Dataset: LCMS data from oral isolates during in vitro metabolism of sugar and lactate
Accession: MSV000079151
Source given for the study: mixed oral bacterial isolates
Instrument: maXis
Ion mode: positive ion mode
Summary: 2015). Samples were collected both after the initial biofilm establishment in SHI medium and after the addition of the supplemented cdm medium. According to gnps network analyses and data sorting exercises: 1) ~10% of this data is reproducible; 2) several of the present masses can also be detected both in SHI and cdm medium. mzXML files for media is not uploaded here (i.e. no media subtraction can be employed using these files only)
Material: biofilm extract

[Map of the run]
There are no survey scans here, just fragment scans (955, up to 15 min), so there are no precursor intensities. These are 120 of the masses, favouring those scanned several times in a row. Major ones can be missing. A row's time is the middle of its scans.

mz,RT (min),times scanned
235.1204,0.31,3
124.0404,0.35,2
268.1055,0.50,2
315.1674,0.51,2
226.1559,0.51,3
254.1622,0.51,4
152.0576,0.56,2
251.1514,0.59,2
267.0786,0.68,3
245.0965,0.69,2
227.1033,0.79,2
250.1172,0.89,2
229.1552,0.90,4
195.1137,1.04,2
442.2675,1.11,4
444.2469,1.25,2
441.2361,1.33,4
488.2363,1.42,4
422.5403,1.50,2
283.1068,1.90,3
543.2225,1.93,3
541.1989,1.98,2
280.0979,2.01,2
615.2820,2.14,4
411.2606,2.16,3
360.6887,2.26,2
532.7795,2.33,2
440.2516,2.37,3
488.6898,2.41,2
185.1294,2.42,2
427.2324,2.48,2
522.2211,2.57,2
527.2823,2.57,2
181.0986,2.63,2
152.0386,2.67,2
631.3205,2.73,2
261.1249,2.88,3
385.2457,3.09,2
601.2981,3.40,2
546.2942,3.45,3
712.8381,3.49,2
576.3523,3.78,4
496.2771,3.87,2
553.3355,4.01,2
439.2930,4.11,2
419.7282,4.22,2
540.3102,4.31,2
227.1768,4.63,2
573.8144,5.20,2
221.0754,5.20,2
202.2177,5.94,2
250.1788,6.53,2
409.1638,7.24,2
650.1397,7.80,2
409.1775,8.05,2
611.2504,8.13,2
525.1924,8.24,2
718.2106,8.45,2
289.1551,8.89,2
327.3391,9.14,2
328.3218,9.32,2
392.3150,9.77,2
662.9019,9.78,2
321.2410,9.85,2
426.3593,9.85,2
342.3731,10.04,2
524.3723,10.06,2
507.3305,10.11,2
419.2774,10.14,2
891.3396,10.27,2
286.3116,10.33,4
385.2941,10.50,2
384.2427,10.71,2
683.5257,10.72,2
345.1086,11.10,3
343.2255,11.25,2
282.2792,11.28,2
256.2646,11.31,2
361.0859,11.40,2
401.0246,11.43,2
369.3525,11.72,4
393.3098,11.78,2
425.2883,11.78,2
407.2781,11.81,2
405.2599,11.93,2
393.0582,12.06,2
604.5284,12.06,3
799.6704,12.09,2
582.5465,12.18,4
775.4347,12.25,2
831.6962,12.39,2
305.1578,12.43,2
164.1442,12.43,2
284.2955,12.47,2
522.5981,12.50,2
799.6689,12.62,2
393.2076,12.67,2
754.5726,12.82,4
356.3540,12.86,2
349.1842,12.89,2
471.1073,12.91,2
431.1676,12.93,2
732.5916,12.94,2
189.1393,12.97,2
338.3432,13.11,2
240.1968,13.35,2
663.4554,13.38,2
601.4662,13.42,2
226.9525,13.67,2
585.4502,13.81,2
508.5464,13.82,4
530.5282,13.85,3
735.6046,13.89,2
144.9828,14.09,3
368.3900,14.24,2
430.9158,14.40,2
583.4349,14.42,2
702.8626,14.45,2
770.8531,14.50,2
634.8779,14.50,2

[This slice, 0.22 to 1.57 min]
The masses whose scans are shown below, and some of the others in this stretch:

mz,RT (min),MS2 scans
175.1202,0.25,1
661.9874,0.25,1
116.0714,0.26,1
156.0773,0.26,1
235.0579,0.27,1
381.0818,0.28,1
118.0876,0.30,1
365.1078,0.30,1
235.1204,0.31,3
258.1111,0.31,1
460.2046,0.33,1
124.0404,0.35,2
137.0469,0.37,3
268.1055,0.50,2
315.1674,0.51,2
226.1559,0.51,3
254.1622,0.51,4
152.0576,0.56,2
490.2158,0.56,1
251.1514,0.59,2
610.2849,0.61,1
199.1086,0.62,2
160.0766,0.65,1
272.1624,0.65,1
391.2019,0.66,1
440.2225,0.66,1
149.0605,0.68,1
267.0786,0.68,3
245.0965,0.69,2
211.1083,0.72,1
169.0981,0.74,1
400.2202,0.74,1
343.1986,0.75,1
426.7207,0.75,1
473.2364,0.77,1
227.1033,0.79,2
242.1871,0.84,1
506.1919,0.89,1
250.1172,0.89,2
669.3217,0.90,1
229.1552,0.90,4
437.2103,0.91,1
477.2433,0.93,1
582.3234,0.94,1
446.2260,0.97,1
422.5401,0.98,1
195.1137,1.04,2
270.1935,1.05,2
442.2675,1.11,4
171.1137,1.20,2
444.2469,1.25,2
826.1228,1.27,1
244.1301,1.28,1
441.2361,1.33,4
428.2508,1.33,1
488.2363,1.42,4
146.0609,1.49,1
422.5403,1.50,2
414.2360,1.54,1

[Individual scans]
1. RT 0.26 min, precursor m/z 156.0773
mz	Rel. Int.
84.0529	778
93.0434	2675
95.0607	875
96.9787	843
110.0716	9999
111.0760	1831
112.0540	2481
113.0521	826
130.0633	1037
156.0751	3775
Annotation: [M+H]+ of C6H9N3O2; best candidate, uncertain: histidine, NC(Cc1c[nH]cn1)C(=O)O. This scan alone may not settle the call. Estimated probability 0.52.
Ranked candidates for C6H9N3O2 [M+H]+: 0.52 histidine, NC(Cc1c[nH]cn1)C(=O)O; 0.48 other
Fragment ions: 156.0751: C6H10N3O2+ (precursor); 110.0716: C5H8N3+ (CH2O2 lost); 95.0607: C5H7N2+ (CH3NO2 lost); 93.0434: C5H5N2+ (CH5NO2 lost)

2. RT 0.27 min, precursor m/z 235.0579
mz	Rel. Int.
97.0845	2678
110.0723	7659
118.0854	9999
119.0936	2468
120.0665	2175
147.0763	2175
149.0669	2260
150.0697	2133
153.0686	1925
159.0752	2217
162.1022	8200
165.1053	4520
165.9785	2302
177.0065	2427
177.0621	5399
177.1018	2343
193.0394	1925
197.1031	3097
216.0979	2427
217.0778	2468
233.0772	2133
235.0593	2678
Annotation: Fragments with one fitting formula: 118.0854 C5H12NO2+. No confident formula. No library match.

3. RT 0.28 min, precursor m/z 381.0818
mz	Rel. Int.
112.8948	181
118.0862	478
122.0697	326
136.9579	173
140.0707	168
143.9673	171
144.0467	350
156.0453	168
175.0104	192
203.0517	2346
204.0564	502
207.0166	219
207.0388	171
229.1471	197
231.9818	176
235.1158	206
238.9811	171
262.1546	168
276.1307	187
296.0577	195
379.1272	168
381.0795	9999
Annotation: Fragments with one fitting formula: 118.0862 C5H12NO2+. No confident formula. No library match.

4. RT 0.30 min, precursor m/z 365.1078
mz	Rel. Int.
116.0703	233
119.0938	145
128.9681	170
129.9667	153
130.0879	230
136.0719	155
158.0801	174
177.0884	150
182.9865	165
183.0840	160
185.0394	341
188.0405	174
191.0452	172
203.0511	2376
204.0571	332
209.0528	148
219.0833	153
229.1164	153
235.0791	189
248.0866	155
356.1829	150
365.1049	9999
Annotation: Ion formula probably C12H22NaO11+. Estimated probability 0.87.
Fragment ions: 365.1049: C12H22NaO11+ (precursor); 203.0511: C6H12NaO6+; 183.0840: C6H15O6+; 177.0884: C9H14NaO2+

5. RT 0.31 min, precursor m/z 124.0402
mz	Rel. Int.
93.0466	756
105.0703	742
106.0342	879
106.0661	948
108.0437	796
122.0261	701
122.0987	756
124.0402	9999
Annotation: Ion formula probably C6H6NO2+. This scan alone may not settle the call.

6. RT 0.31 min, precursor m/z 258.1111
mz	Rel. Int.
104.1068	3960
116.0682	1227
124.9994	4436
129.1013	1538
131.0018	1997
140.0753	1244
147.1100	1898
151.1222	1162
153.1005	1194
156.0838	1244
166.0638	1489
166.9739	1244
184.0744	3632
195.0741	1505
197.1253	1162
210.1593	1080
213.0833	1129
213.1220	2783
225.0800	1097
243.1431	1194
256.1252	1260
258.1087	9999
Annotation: Ion formula probably C8H21NO6P+.

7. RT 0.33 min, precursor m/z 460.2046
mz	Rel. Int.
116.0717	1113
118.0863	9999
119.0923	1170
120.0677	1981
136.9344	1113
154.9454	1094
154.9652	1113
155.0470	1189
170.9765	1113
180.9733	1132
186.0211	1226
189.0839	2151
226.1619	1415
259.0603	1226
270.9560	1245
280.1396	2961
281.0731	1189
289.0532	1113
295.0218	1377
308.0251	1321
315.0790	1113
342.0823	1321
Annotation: Neutral losses: C6H12O6 to 280.1396. Fragments with one fitting formula: 118.0863 C5H12NO2+, 116.0717 C5H10NO2+. No confident formula. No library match.

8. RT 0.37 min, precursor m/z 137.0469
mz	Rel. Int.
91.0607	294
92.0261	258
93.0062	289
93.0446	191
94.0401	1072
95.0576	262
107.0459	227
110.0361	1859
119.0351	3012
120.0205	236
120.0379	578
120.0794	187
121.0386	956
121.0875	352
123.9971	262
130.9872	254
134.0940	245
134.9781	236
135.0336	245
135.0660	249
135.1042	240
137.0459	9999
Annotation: Ion C5H5N4O+, likely [M+H]+ of C5H4N4O; structure open. Estimated probability 0.94.
Ranked candidates for C5H4N4O [M+H]+: 0.27 Hypoxanthine, Oc1ncnc2nc[nH]c12; 0.10 Allopurinol, Oc1ncnc2n[nH]cc12; 0.03 8H-purin-2-ol, Oc1ncc2c(n1)=NCN=2; 0.60 other
Fragment ions: 137.0459: C5H5N4O+ (precursor); 119.0351: C5H3N4+ (H2O lost); 110.0361: C4H4N3O+ (HCN lost); 94.0401: C4H4N3+ (HNCO lost)

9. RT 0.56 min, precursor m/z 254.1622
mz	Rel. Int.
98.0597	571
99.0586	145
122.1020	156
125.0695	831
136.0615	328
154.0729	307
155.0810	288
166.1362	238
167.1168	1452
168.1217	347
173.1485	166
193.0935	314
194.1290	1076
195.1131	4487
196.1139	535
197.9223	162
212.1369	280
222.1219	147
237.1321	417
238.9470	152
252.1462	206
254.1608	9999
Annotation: Ion formula C11H20N5O2+; adduct and structure open. Estimated probability 1.00. Likely class: Carboxylic acids and derivatives.
Fragment ions: 254.1608: C11H20N5O2+ (precursor); 237.1321: C11H17N4O2+ (NH3 lost); 212.1369: C10H18N3O2+ (CH2N2 lost); 195.1131: C10H15N2O2+ (CH5N3 lost); 194.1290: C10H16N3O+ (CH4N2O lost); 167.1168: C9H15N2O+ (C2H5N3O lost); 155.0810: C7H11N2O2+ (C4H9N3 lost); 154.0729: C5H8N5O+; 136.0615: C5H6N5+; 98.0597: C5H8NO+

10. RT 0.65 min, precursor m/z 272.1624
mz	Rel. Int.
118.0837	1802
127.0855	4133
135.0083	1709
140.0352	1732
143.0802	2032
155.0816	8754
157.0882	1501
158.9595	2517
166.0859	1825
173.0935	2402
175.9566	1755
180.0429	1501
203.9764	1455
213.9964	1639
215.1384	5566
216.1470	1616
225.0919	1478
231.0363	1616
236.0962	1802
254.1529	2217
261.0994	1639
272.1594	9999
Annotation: Tentatively Gly-Pro-Val, CC(C)C(NC(=O)C1CCCN1C(=O)CN)C(=O)O or a related isomer (C12H21N3O4, [M+H]+). This scan alone may not settle the call. Estimated probability 0.53.
Fragment ions: 272.1594: C12H22N3O4+ (precursor); 215.1384: C10H19N2O3+ (C2H3NO lost); 173.0935: C7H13N2O3+ (C5H9NO lost); 166.0859: C9H12NO2+; 155.0816: C7H11N2O2+; 143.0802: C6H11N2O2+; 140.0352: C6H6NO3+; 127.0855: C6H11N2O+

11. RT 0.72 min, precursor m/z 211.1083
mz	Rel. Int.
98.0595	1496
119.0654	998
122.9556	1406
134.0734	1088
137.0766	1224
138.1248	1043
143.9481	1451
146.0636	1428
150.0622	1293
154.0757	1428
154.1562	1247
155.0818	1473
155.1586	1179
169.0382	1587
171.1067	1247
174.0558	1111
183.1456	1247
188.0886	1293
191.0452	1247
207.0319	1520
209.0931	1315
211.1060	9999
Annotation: Ion formula probably C10H15N2O3+. This ion alone may not settle the call.

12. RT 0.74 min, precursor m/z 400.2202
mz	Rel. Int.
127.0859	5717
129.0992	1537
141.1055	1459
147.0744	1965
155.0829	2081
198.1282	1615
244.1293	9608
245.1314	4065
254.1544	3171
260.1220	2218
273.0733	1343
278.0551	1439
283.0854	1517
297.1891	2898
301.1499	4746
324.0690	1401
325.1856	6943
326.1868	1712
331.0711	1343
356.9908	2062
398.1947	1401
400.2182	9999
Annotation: Ion C17H30N5O6+, likely [M+H]+ of C17H29N5O6; structure open. This scan alone may not settle the call. Estimated probability 0.77.
Ranked candidates for C17H29N5O6 [M+H]+: 0.16 CC(NC(=O)C1CCCN1C(=O)CNC(=O)C(N)C(C)C)C(=O)NCC(=O)O (in silico); 0.84 other
Fragment ions: 400.2182: C17H30N5O6+ (precursor); 325.1856: C15H25N4O4+ (C2H5NO2 lost); 301.1499: C12H21N4O5+ (C5H9NO lost); 260.1220: C10H18N3O5+; 244.1293: C10H18N3O4+; 198.1282: C14H16N+; 155.0829: C7H11N2O2+; 127.0859: C6H11N2O+

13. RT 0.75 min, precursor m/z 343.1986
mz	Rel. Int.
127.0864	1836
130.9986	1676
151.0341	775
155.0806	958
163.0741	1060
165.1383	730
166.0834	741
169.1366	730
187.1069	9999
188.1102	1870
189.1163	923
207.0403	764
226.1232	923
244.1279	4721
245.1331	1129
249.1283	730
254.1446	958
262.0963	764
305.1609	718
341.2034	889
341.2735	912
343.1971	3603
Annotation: Ion C15H27N4O5+, likely [M+H]+ of C15H26N4O5; structure open. This scan alone may not settle the call. Estimated probability 0.76.
Ranked candidates for C15H26N4O5 [M+H]+: 0.16 CC(NC(=O)C1CCCN1C(=O)CNC(=O)C(N)C(C)C)C(=O)O (in silico); 0.84 other
Fragment ions: 343.1971: C15H27N4O5+ (precursor); 244.1279: C10H18N3O4+ (C5H9NO lost); 187.1069: C8H15N2O3+; 165.1383: C10H17N2+; 163.0741: C10H11O2+; 155.0806: C7H11N2O2+; 151.0341: C3H7N2O5+; 130.9986: C4H3O5+; 127.0864: C6H11N2O+

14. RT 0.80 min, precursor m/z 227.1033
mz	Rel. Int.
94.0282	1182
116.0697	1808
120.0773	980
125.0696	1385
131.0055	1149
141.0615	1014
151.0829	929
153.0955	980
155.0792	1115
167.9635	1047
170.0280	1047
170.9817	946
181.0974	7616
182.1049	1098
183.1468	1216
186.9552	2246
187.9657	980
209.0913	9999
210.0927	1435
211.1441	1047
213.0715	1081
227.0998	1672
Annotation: Ion C10H15N2O4+, likely [M+H]+ of C10H14N2O4; structure open. Estimated probability 0.75.
Fragment ions: 227.0998: C10H15N2O4+ (precursor); 209.0913: C10H13N2O3+ (H2O lost); 181.0974: C9H13N2O2+ (CH2O2 lost); 125.0696: C6H9N2O+; 116.0697: C5H10NO2+; 94.0282: C5H4NO+

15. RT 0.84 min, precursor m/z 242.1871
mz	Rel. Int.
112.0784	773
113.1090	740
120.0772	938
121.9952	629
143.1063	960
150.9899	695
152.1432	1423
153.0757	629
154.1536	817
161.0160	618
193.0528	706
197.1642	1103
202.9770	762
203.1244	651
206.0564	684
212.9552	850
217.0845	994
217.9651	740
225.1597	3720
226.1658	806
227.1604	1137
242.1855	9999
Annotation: Ion formula probably C12H24N3O2+. This scan alone may not settle the call.

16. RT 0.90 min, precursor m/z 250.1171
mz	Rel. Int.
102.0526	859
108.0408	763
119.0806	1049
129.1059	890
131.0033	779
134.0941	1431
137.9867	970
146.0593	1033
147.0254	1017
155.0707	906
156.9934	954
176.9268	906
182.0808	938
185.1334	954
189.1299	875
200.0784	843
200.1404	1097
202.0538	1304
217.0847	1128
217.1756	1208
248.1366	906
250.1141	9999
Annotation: Ion formula probably C10H17N3NaO3+. This ion alone may not settle the call.

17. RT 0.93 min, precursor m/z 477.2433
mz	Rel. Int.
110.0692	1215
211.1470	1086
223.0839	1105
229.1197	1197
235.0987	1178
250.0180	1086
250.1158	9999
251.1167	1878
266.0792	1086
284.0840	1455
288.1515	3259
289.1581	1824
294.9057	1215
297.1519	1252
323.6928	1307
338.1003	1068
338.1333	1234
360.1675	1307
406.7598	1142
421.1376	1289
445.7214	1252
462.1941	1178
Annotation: Ion C20H34N6NaO6+, likely [2M+Na]+ of C10H17N3O3; structure open. Estimated probability 0.76. Likely class: Carboxylic acids and derivatives. This ion alone may not settle the call.
Fragment ions: 266.0792: C11H12N3O5+

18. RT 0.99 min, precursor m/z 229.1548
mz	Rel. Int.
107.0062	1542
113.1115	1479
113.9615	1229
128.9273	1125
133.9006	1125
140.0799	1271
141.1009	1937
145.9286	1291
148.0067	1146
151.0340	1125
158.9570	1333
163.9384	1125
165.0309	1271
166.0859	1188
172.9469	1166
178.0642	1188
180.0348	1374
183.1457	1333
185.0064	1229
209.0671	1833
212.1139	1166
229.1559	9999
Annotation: Ion formula probably C11H21N2O3+. The call may need more than this one scan. Much of the strong signal is not assigned to this ion.

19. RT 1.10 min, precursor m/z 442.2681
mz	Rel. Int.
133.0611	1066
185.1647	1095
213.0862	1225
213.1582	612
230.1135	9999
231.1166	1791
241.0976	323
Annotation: Ion C20H36N5O6+, likely [M+H]+ of C20H35N5O6; structure open. Estimated probability 0.95.
Ranked candidates for C20H35N5O6 [M+H]+: 0.10 CCC(C)C(N)C(=O)NC(C(=O)N1CCCC1C(=O)NC(CC(N)=O)C(=O)O)C(C)C (in silico); 0.07 CC(C)CC(N)C(=O)NC(C(=O)N1CCCC1C(=O)NC(CC(N)=O)C(=O)O)C(C)C (in silico); 0.83 other
Fragment ions: 230.1135: C9H16N3O4+; 213.1582: C11H21N2O2+; 213.0862: C9H13N2O4+; 185.1647: C10H21N2O+; 133.0611: C4H9N2O3+

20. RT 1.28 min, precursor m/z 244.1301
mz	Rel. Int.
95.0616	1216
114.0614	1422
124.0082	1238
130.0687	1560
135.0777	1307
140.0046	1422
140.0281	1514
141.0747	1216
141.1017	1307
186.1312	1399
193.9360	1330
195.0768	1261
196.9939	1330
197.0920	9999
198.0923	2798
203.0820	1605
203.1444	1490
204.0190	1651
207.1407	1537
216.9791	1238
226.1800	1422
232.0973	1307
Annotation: Fragments with one fitting formula: 95.0616 C5H7N2+. No confident formula. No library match.

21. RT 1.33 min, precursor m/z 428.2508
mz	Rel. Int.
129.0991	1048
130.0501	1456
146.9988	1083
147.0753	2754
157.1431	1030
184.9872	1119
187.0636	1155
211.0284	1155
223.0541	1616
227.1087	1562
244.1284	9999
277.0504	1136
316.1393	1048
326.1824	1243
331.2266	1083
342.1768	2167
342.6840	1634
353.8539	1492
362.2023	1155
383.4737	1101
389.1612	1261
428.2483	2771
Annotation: Ion C19H34N5O6+, likely [M+H]+ of C19H33N5O6; structure open. Estimated probability 0.90. Likely class: Polypeptides. This scan alone may not settle the call.
Ranked candidates for C19H33N5O6 [M+H]+: 0.11 CCC(C)C(NC(=O)C(C)N)C(=O)N1CCCC1C(=O)NC(CCC(N)=O)C(=O)O (in silico); 0.07 CC(C)CC(NC(=O)C(C)N)C(=O)N1CCCC1C(=O)NC(CCC(N)=O)C(=O)O (in silico); 0.82 other
Fragment ions: 428.2483: C19H34N5O6+ (precursor); 362.2023: C14H28N5O6+ (C5H6 lost); 326.1824: C14H24N5O4+; 244.1284: C10H18N3O4+; 227.1087: C15H15O2+; 157.1431: C7H17N4+; 147.0753: C5H11N2O3+; 130.0501: C5H8NO3+

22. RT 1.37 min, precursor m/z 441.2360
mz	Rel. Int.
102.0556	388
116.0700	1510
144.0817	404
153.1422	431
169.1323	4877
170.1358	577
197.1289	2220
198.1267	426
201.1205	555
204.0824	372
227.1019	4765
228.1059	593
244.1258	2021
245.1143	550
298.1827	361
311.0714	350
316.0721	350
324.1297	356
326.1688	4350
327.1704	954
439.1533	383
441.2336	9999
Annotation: Ion C20H33N4O7+, likely [M+H]+ of C20H32N4O7; structure open. Estimated probability 0.95.
Ranked candidates for C20H32N4O7 [M+H]+: 0.15 CC(C)C(NC(=O)C1CCCN1)C(=O)NC(CCC(=O)O)C(=O)N1CCCC1C(=O)O (in silico); 0.85 other
Fragment ions: 441.2336: C20H33N4O7+ (precursor); 326.1688: C15H24N3O5+; 244.1258: C10H18N3O4+; 227.1019: C10H15N2O4+; 204.0824: C15H10N+; 201.1205: C9H17N2O3+; 198.1267: C14H16N+; 197.1289: C10H17N2O2+; 169.1323: C9H17N2O+; 144.0817: C10H10N+; 116.0700: C5H10NO2+; 102.0556: C4H8NO2+

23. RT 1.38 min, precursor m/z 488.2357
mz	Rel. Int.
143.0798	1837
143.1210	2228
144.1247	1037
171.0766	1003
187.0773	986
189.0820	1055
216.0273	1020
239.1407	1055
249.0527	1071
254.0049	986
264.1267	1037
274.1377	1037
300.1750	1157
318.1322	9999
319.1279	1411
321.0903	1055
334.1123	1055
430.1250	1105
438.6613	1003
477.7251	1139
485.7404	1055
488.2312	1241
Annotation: Tentatively Cc1ncsc1-c1ccc(CNC(=O)C2CC(O)CN2C(=O)C(NC(=O)CN)C(C)(C)C)cc1 or a related isomer (C24H33N5O4S, [M+H]+). This scan alone may not settle the call. Estimated probability 0.63.
Fragment ions: 488.2312: C24H34N5O4S+ (precursor); 334.1123: C17H20NO4S+; 321.0903: C15H17N2O4S+; 318.1322: C21H20NS+; 274.1377: C15H20N3S+; 249.0527: C16H9O3+; 216.0273: C11H6NO4+; 187.0773: C9H15O2S+; 171.0766: C7H11N2O3+

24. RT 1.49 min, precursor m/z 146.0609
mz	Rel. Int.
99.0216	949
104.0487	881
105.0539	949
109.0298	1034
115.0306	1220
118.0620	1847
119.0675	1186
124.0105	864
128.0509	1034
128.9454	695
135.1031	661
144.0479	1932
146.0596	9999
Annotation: Ion formula probably C9H8NO+.

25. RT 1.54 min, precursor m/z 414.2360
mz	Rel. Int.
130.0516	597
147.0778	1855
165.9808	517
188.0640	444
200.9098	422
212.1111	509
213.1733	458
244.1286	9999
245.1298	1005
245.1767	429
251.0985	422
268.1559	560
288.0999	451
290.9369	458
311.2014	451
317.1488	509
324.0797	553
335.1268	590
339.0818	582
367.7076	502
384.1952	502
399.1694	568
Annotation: Ion C18H32N5O6+, likely [M+H]+ of C18H31N5O6; structure open. Estimated probability 0.82. Likely class: Polypeptides. This scan alone may not settle the call.
Ranked candidates for C18H31N5O6 [M+H]+: 0.09 CCC(C)C(NC(=O)CN)C(=O)N1CCCC1C(=O)NC(CCC(N)=O)C(=O)O (in silico); 0.04 CC(C)CC(NC(=O)CN)C(=O)N1CCCC1C(=O)NC(CCC(N)=O)C(=O)O (in silico); 0.87 other
Fragment ions: 317.1488: C17H21N2O4+; 251.0985: C7H15N4O6+; 244.1286: C10H18N3O4+; 212.1111: C7H18NO6+; 147.0778: C5H11N2O3+

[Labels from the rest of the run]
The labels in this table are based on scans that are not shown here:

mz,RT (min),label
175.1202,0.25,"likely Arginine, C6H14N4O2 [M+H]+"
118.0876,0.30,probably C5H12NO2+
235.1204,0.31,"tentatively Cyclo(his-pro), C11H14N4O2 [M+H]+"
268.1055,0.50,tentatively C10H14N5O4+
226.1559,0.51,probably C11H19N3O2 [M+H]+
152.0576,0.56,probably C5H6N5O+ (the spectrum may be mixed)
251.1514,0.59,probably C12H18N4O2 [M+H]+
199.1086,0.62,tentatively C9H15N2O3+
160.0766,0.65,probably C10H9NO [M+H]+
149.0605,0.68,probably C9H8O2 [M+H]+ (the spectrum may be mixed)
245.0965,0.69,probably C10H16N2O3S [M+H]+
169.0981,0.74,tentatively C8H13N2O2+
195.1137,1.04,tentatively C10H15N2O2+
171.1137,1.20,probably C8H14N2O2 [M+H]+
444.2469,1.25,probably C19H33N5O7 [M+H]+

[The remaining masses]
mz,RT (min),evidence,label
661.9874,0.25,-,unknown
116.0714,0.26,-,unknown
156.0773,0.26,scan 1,"tentatively histidine, C6H9N3O2 [M+H]+"
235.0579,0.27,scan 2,unknown
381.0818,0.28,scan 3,unknown
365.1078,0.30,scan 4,tentatively C12H22NaO11+
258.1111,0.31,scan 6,tentatively C8H21NO6P+
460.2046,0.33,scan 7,unknown
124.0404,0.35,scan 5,tentatively C6H6NO2+
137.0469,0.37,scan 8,probably C5H4N4O [M+H]+
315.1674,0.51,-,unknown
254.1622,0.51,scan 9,C11H20N5O2+
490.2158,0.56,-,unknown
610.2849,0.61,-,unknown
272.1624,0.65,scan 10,"tentatively Gly-Pro-Val or an isomer, C12H21N3O4 [M+H]+"
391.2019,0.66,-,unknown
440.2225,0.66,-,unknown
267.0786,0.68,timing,probably [M+Na]+ of the molecule that gives 245.0965 (C10H16N2O3S)
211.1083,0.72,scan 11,tentatively C10H15N2O3+
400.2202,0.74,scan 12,probably C17H29N5O6 [M+H]+
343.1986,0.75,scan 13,probably C15H26N4O5 [M+H]+
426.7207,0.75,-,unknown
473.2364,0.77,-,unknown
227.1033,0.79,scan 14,probably C10H14N2O4 [M+H]+
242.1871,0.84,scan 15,tentatively C12H24N3O2+
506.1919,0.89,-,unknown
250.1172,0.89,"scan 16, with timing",probably [M+Na]+ of the molecule that gives 477.2433 (C10H17N3O3)
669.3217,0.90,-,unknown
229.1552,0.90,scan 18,tentatively C11H21N2O3+ (the spectrum may be mixed)
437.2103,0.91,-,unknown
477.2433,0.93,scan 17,probably C10H17N3O3 [2M+Na]+
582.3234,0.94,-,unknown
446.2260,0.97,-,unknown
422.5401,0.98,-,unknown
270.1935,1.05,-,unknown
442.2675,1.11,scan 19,probably C20H35N5O6 [M+H]+
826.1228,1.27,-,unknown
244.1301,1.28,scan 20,unknown
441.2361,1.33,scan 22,probably C20H32N4O7 [M+H]+
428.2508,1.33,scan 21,probably C19H33N5O6 [M+H]+
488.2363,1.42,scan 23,"tentatively Cc1ncsc1-c1ccc(CNC(=O)C2CC(O)CN2C(=O)C(NC(=O)CN)C(C)(C)C)cc1 or an isomer, C24H33N5O4S [M+H]+"
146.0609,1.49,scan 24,tentatively C9H8NO+
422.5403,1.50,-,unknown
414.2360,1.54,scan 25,probably C18H31N5O6 [M+H]+

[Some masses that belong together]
- At 0.69 min, 2 masses probably come from one molecule, C10H16N2O3S: 245.0965 [M+H]+ and 267.0786 [M+Na]+.
- At 0.93 min, 2 masses probably come from one molecule, C10H17N3O3: 477.2433 [2M+Na]+ and 250.1172 [M+Na]+.